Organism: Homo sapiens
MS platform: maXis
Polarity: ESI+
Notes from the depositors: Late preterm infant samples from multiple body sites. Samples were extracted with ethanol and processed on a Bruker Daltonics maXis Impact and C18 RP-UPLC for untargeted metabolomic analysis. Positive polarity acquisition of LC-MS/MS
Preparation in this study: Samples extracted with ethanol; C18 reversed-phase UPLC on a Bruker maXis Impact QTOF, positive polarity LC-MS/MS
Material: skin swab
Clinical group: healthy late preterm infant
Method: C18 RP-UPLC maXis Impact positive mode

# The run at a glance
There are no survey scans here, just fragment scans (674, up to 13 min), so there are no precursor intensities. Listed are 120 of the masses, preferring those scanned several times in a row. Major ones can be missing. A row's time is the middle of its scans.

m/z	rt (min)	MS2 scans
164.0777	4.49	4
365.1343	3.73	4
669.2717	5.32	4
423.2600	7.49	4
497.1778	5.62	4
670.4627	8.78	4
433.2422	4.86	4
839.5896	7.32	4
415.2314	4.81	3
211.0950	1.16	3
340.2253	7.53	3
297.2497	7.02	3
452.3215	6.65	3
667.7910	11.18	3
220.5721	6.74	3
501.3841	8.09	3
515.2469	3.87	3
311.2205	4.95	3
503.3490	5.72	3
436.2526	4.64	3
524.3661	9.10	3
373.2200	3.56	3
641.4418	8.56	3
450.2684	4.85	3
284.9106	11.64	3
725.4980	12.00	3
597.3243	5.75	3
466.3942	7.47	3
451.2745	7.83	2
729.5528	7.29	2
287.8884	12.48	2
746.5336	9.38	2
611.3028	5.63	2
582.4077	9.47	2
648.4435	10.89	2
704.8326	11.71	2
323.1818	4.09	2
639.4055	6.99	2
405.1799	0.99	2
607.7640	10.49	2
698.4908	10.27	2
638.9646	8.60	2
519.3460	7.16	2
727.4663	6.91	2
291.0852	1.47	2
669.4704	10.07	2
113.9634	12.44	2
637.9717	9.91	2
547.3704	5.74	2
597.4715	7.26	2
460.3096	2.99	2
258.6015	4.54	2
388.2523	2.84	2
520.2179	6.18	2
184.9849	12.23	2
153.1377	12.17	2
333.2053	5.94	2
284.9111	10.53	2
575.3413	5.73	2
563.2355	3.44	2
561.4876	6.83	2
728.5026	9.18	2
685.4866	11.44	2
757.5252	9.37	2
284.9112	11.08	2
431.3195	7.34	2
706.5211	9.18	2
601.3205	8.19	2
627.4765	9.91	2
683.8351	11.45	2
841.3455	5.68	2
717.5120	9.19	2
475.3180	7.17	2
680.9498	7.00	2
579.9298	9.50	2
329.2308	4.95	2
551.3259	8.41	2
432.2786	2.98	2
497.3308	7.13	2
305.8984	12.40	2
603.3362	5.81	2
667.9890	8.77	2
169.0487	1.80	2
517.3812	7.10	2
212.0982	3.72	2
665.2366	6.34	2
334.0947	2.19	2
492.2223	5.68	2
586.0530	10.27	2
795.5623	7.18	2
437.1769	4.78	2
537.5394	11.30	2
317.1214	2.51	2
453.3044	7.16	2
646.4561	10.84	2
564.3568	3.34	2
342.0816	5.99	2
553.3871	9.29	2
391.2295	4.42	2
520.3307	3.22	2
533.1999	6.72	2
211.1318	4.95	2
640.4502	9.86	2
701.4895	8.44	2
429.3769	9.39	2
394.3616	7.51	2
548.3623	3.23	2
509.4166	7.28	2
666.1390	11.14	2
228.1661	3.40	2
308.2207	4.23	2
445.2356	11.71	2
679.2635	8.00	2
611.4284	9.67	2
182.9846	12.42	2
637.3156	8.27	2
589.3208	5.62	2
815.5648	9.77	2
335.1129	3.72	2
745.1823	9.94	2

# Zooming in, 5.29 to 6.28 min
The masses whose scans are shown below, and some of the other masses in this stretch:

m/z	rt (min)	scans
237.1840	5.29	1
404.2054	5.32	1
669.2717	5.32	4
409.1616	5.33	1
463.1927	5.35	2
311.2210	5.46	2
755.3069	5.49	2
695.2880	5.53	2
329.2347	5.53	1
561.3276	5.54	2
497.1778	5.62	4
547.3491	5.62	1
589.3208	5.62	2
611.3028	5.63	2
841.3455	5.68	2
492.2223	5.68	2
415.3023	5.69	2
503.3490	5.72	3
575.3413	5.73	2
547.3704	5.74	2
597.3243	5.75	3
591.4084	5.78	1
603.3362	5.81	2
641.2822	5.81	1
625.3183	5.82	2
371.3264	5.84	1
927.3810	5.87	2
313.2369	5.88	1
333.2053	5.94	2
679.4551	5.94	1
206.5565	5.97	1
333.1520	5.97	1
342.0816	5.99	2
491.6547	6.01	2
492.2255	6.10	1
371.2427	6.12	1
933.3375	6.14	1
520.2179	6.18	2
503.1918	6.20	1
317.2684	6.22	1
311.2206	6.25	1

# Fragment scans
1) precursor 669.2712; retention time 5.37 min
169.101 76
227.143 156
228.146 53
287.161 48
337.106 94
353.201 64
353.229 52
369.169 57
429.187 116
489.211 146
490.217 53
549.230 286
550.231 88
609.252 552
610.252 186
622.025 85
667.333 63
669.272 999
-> C30H46NaO15+; most likely C30H46O15 as [M+Na]+. No structure assigned. This scan alone may not settle the call.
Peak formulas, by exact mass:
m/z 669.272 C30H46NaO15+ precursor
m/z 609.252 C28H42NaO13+ loss of C2H4O2
m/z 489.211 C24H34NaO9+
m/z 429.187 C22H30NaO7+
m/z 369.169 C20H26NaO5+
m/z 287.161 C16H24NaO3+

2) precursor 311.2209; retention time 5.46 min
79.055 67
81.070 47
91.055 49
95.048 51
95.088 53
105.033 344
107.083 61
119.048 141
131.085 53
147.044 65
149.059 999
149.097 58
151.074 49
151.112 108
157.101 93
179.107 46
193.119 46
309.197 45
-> Ion formula C18H31O4+; adduct and structure open. This scan alone may not settle the call.
Peak formulas, by exact mass:
m/z 179.107 C11H15O2+
m/z 157.101 C12H13+
m/z 151.112 C10H15O+
m/z 151.074 C9H11O2+
m/z 149.097 C10H13O+
m/z 149.059 C9H9O2+
m/z 147.044 C9H7O2+
m/z 131.085 C10H11+
m/z 119.048 C8H7O+
m/z 105.033 C7H5O+
m/z 95.048 C6H7O+
m/z 91.055 C7H7+
m/z 81.070 C6H9+
m/z 79.055 C6H7+

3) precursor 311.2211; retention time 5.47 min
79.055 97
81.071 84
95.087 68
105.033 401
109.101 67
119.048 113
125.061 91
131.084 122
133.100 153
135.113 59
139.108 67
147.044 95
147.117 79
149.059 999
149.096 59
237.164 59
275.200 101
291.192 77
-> Ion formula probably C18H31O4+.
Peak formulas, by exact mass:
m/z 275.200 C18H27O2+ loss of 2 H2O
m/z 149.096 C10H13O+
m/z 149.059 C9H9O2+
m/z 147.117 C11H15+
m/z 147.044 C9H7O2+
m/z 133.100 C10H13+
m/z 125.061 C7H9O2+
m/z 119.048 C8H7O+
m/z 109.101 C8H13+
m/z 105.033 C7H5O+
m/z 95.087 C7H11+
m/z 81.071 C6H9+
m/z 79.055 C6H7+

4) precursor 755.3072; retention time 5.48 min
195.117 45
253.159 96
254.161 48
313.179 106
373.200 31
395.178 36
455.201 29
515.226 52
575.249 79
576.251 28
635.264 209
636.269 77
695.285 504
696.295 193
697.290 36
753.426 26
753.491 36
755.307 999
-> Ion formula probably C34H52NaO17+.
Peak formulas, by exact mass:
m/z 755.307 C34H52NaO17+ precursor
m/z 695.285 C32H48NaO15+ loss of C2H4O2
m/z 575.249 C28H40NaO11+
m/z 515.226 C26H36NaO9+
m/z 455.201 C24H32NaO7+

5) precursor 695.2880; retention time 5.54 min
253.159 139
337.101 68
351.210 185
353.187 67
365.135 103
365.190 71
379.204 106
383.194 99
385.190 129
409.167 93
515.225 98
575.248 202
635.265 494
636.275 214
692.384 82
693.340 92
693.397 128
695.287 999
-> C32H48NaO15+; most likely C32H48O15 as [M+Na]+. No structure assigned. This scan alone may not settle the call.
Peak formulas, by exact mass:
m/z 695.287 C32H48NaO15+ precursor
m/z 635.265 C30H44NaO13+ loss of C2H4O2
m/z 515.225 C26H36NaO9+
m/z 385.190 C19H29O8+
m/z 383.194 C16H31O10+

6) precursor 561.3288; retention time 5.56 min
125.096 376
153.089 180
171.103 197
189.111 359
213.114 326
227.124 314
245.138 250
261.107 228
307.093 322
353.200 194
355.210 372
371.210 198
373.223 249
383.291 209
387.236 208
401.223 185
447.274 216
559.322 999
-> Ion formula probably C28H49O11+. This scan alone may not settle the call.
Peak formulas, by exact mass:
m/z 447.274 C26H39O6+
m/z 401.223 C20H33O8+
m/z 387.236 C20H35O7+
m/z 383.291 C26H39O2+
m/z 373.223 C19H33O7+
m/z 371.210 C19H31O7+
m/z 355.210 C19H31O6+
m/z 353.200 C19H29O6+
m/z 245.138 C12H21O5+
m/z 213.114 C11H17O4+
m/z 189.111 C9H17O4+
m/z 171.103 C9H15O3+
m/z 125.096 C8H13O+

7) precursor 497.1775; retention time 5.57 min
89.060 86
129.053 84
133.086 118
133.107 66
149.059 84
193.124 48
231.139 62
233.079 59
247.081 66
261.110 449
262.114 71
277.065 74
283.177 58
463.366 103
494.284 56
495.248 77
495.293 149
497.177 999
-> C25H30NaO9+; most likely C25H30O9 as [M+Na]+. No structure assigned. Class: Benzene and substituted derivatives. This scan alone may not settle the call.
Peak formulas, by exact mass:
m/z 497.177 C25H30NaO9+ precursor
m/z 193.124 C12H17O2+
m/z 133.086 C6H13O3+
m/z 129.053 C4H10NaO3+
m/z 89.060 C4H9O2+

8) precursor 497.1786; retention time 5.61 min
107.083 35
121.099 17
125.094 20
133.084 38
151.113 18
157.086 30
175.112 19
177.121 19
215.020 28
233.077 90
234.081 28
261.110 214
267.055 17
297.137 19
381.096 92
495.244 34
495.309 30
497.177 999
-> C25H30NaO9+; most likely C25H30O9 as [M+Na]+. No structure assigned. Class: Benzene and substituted derivatives. This scan alone may not settle the call.
Peak formulas, by exact mass:
m/z 497.177 C25H30NaO9+ precursor
m/z 381.096 C19H18NaO7+
m/z 297.137 C15H21O6+
m/z 233.077 C11H14NaO4+
m/z 215.020 C8H7O7+
m/z 175.112 C12H15O+
m/z 157.086 C8H13O3+
m/z 151.113 C10H15O+
m/z 125.094 C6H14NaO+

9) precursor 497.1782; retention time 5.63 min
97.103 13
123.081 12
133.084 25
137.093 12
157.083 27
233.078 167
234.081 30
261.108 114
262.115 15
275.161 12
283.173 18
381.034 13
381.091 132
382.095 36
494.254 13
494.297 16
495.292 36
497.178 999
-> C25H30NaO9+; most likely C25H30O9 as [M+Na]+. No structure assigned. Class: Benzene and substituted derivatives.
Peak formulas, by exact mass:
m/z 497.178 C25H30NaO9+ precursor
m/z 381.091 C19H18NaO7+
m/z 275.161 C15H24NaO3+
m/z 261.108 C13H18NaO4+
m/z 233.078 C11H14NaO4+
m/z 157.083 C6H14NaO3+
m/z 137.093 C7H14NaO+
m/z 133.084 C6H13O3+
m/z 123.081 C8H11O+
m/z 97.103 C7H13+

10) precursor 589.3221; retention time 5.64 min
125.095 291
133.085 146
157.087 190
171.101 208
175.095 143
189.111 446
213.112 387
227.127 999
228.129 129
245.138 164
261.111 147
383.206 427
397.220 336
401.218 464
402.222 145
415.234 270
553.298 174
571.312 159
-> Ion formula probably C29H49O12+.
Peak formulas, by exact mass:
m/z 571.312 C29H47O11+ loss of H2O
m/z 553.298 C29H45O10+ loss of 2 H2O
m/z 415.234 C21H35O8+
m/z 401.218 C20H33O8+
m/z 397.220 C21H33O7+
m/z 383.206 C20H31O7+
m/z 261.111 C15H17O4+
m/z 245.138 C12H21O5+
m/z 227.127 C12H19O4+
m/z 213.112 C11H17O4+
m/z 189.111 C9H17O4+
m/z 175.095 C8H15O4+
m/z 171.101 C9H15O3+
m/z 157.087 C8H13O3+
m/z 133.085 C6H13O3+
m/z 125.095 C8H13O+

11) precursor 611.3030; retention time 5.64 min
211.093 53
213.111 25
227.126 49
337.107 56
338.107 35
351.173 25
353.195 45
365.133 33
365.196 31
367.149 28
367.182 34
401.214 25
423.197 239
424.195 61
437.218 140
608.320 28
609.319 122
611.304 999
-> Ion formula probably C29H48NaO12+.
Peak formulas, by exact mass:
m/z 611.304 C29H48NaO12+ precursor
m/z 211.093 C9H16NaO4+

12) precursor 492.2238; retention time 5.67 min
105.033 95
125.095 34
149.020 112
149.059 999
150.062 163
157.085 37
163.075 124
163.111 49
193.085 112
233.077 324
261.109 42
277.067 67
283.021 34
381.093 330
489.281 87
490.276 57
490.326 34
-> Elutes with scan 7, and the two masses fit one molecule, C25H30O9, as [M+Na]+ there and [M+NH4]+ here. So this ion is probably C25H34NO9+.
Peak formulas, by exact mass:
m/z 193.085 C11H13O3+
m/z 163.111 C11H15O+
m/z 163.075 C10H11O2+
m/z 149.059 C9H9O2+
m/z 105.033 C7H5O+

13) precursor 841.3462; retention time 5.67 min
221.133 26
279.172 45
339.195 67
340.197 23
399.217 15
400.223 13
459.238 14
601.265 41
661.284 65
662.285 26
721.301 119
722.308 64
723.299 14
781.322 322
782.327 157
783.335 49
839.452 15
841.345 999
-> Neutral losses: C2H4O2 to 781.322, C6H12O6 to 661.284.

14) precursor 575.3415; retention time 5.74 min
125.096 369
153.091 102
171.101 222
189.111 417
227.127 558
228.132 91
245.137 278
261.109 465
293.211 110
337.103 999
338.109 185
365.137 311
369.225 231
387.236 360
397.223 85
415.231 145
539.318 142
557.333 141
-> Ion formula probably C29H51O11+.
Peak formulas, by exact mass:
m/z 557.333 C29H49O10+ loss of H2O
m/z 539.318 C29H47O9+ loss of 2 H2O
m/z 415.231 C21H35O8+
m/z 397.223 C21H33O7+
m/z 387.236 C20H35O7+
m/z 369.225 C20H33O6+
m/z 293.211 C18H29O3+
m/z 245.137 C12H21O5+
m/z 227.127 C12H19O4+
m/z 189.111 C9H17O4+
m/z 171.101 C9H15O3+
m/z 153.091 C9H13O2+
m/z 125.096 C8H13O+

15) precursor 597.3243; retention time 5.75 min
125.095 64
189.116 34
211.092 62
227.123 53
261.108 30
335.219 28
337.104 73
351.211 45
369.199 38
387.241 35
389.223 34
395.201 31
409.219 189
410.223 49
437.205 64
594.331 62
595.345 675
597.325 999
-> Ion formula C29H50NaO11+; adduct and structure open. This scan alone may not settle the call.

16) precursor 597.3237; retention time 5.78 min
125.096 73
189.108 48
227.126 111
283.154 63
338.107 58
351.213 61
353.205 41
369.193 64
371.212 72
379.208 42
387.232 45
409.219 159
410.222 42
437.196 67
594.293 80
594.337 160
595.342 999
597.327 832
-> Ion formula C29H50NaO11+; adduct and structure open. This scan alone may not settle the call.

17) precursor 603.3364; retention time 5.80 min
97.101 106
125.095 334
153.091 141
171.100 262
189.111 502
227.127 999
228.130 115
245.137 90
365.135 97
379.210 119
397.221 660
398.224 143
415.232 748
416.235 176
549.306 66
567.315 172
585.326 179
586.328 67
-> Ion formula probably C30H51O12+.
Peak formulas, by exact mass:
m/z 585.326 C30H49O11+ loss of H2O
m/z 567.315 C30H47O10+ loss of 2 H2O
m/z 549.306 C30H45O9+ loss of 3 H2O
m/z 415.232 C21H35O8+
m/z 397.221 C21H33O7+
m/z 379.210 C21H31O6+
m/z 245.137 C12H21O5+
m/z 227.127 C12H19O4+
m/z 189.111 C9H17O4+
m/z 171.100 C9H15O3+
m/z 153.091 C9H13O2+
m/z 125.095 C8H13O+
m/z 97.101 C7H13+

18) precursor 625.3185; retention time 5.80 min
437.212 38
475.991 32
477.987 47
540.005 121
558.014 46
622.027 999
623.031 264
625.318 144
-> Ion formula probably C30H50NaO12+. This scan alone may not settle the call. Much of the strong signal is not assigned to this ion.

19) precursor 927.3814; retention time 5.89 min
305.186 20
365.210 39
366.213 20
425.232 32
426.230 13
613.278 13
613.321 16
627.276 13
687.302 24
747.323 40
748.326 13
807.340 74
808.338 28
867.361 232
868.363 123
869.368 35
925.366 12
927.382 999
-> Neutral losses: C2H4O2 to 867.361, C6H12O6 to 747.323.

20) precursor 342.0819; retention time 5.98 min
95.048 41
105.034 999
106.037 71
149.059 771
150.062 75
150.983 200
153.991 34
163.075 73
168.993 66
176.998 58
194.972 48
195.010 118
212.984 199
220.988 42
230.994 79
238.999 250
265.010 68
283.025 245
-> Probably not a sample metabolite as such: calcium adduct ion, CaC17H19N2OCl+.

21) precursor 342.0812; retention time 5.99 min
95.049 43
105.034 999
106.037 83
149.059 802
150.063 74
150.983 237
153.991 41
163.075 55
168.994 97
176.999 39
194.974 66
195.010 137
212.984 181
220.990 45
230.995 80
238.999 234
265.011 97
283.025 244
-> Probably not a sample metabolite as such: calcium adduct ion, CaC17H19N2OCl+.

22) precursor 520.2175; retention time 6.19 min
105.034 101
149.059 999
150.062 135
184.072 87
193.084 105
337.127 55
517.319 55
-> C26H34NO10+; most likely C26H30O10 as [M+NH4]+. No structure assigned. Class: Benzene and substituted derivatives. This scan alone may not settle the call.
Peak formulas, by exact mass:
m/z 337.127 C17H21O7+
m/z 149.059 C9H9O2+
m/z 105.034 C7H5O+
Chance of each structure for C26H30O10 [M+NH4]+:
21% O=C(CCC(=O)OCCOCCOC(=O)c1ccccc1)OCCOCCOC(=O)c1ccccc1 (in silico)
79% something else

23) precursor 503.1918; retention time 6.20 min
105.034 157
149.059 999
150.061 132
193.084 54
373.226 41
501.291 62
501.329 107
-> Comes out with scan 22, and the two masses fit one molecule, C26H30O10, as [M+NH4]+ there and [M+H]+ here. That would make the ion C26H31O10+.
Peak formulas, by exact mass:
m/z 149.059 C9H9O2+
m/z 105.034 C7H5O+
Chance of each structure for C26H30O10 [M+H]+:
11% O=C(CCC(=O)OCCOCCOC(=O)c1ccccc1)OCCOCCOC(=O)c1ccccc1 (in silico)
89% something else

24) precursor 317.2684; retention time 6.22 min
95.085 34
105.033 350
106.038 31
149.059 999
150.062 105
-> C18H37O4+; most likely C18H36O4 as [M+H]+. No structure assigned.

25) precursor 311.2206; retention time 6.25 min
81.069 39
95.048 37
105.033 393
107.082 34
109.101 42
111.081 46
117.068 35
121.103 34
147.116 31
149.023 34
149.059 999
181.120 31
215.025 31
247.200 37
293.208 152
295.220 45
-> C18H31O4+; most likely C18H30O4 as [M+H]+. No structure assigned.
Peak formulas, by exact mass:
m/z 293.208 C18H29O3+ loss of H2O
m/z 149.059 C9H9O2+
m/z 111.081 C7H11O+
m/z 109.101 C8H13+
m/z 105.033 C7H5O+

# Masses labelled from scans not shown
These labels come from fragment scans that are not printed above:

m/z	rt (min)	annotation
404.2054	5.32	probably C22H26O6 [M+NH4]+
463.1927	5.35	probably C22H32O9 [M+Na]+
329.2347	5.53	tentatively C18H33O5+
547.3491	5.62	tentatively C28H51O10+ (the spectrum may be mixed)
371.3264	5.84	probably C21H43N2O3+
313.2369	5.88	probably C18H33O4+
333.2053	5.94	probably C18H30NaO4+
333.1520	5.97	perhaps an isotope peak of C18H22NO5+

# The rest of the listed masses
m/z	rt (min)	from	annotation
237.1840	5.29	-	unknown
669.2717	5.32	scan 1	probably C30H46O15 [M+Na]+
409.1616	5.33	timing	probably [M+Na]+ of the molecule that gives 404.2054 (C22H26O6)
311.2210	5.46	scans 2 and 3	probably C18H31O4+
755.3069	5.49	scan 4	tentatively C34H52NaO17+
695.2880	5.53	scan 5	probably C32H48O15 [M+Na]+
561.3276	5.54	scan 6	tentatively C28H49O11+
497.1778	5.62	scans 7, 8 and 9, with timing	probably [M+Na]+ of the molecule that gives 492.2223 (C25H30O9)
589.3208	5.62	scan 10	tentatively C29H49O12+
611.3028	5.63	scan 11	tentatively C29H48NaO12+
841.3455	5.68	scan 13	unknown
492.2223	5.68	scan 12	probably C25H30O9 [M+NH4]+
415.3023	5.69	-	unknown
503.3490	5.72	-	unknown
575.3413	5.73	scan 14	tentatively C29H51O11+
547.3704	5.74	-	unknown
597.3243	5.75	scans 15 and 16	probably C29H50NaO11+
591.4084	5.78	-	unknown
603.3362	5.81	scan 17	tentatively C30H51O12+
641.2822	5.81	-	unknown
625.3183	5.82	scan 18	tentatively C30H50NaO12+ (the spectrum may be mixed)
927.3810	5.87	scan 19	unknown
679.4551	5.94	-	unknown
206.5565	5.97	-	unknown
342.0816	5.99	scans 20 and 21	probably a calcium adduct ion
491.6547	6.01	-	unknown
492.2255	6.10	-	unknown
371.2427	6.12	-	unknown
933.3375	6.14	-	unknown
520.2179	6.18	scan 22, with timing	probably [M+NH4]+ of the molecule that gives 503.1918 (C26H30O10)
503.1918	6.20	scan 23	probably C26H30O10 [M+H]+
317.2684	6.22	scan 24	probably C18H36O4 [M+H]+
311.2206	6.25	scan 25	probably C18H30O4 [M+H]+

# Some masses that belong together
- At 5.32 min, 2 masses probably come from one molecule, C22H26O6: 404.2054 [M+NH4]+ and 409.1616 [M+Na]+.
- At 5.68 min, 2 masses probably come from one molecule, C25H30O9: 492.2223 [M+NH4]+ and 497.1778 [M+Na]+.
- At 6.20 min, 2 masses probably come from one molecule, C26H30O10: 503.1918 [M+H]+ and 520.2179 [M+NH4]+.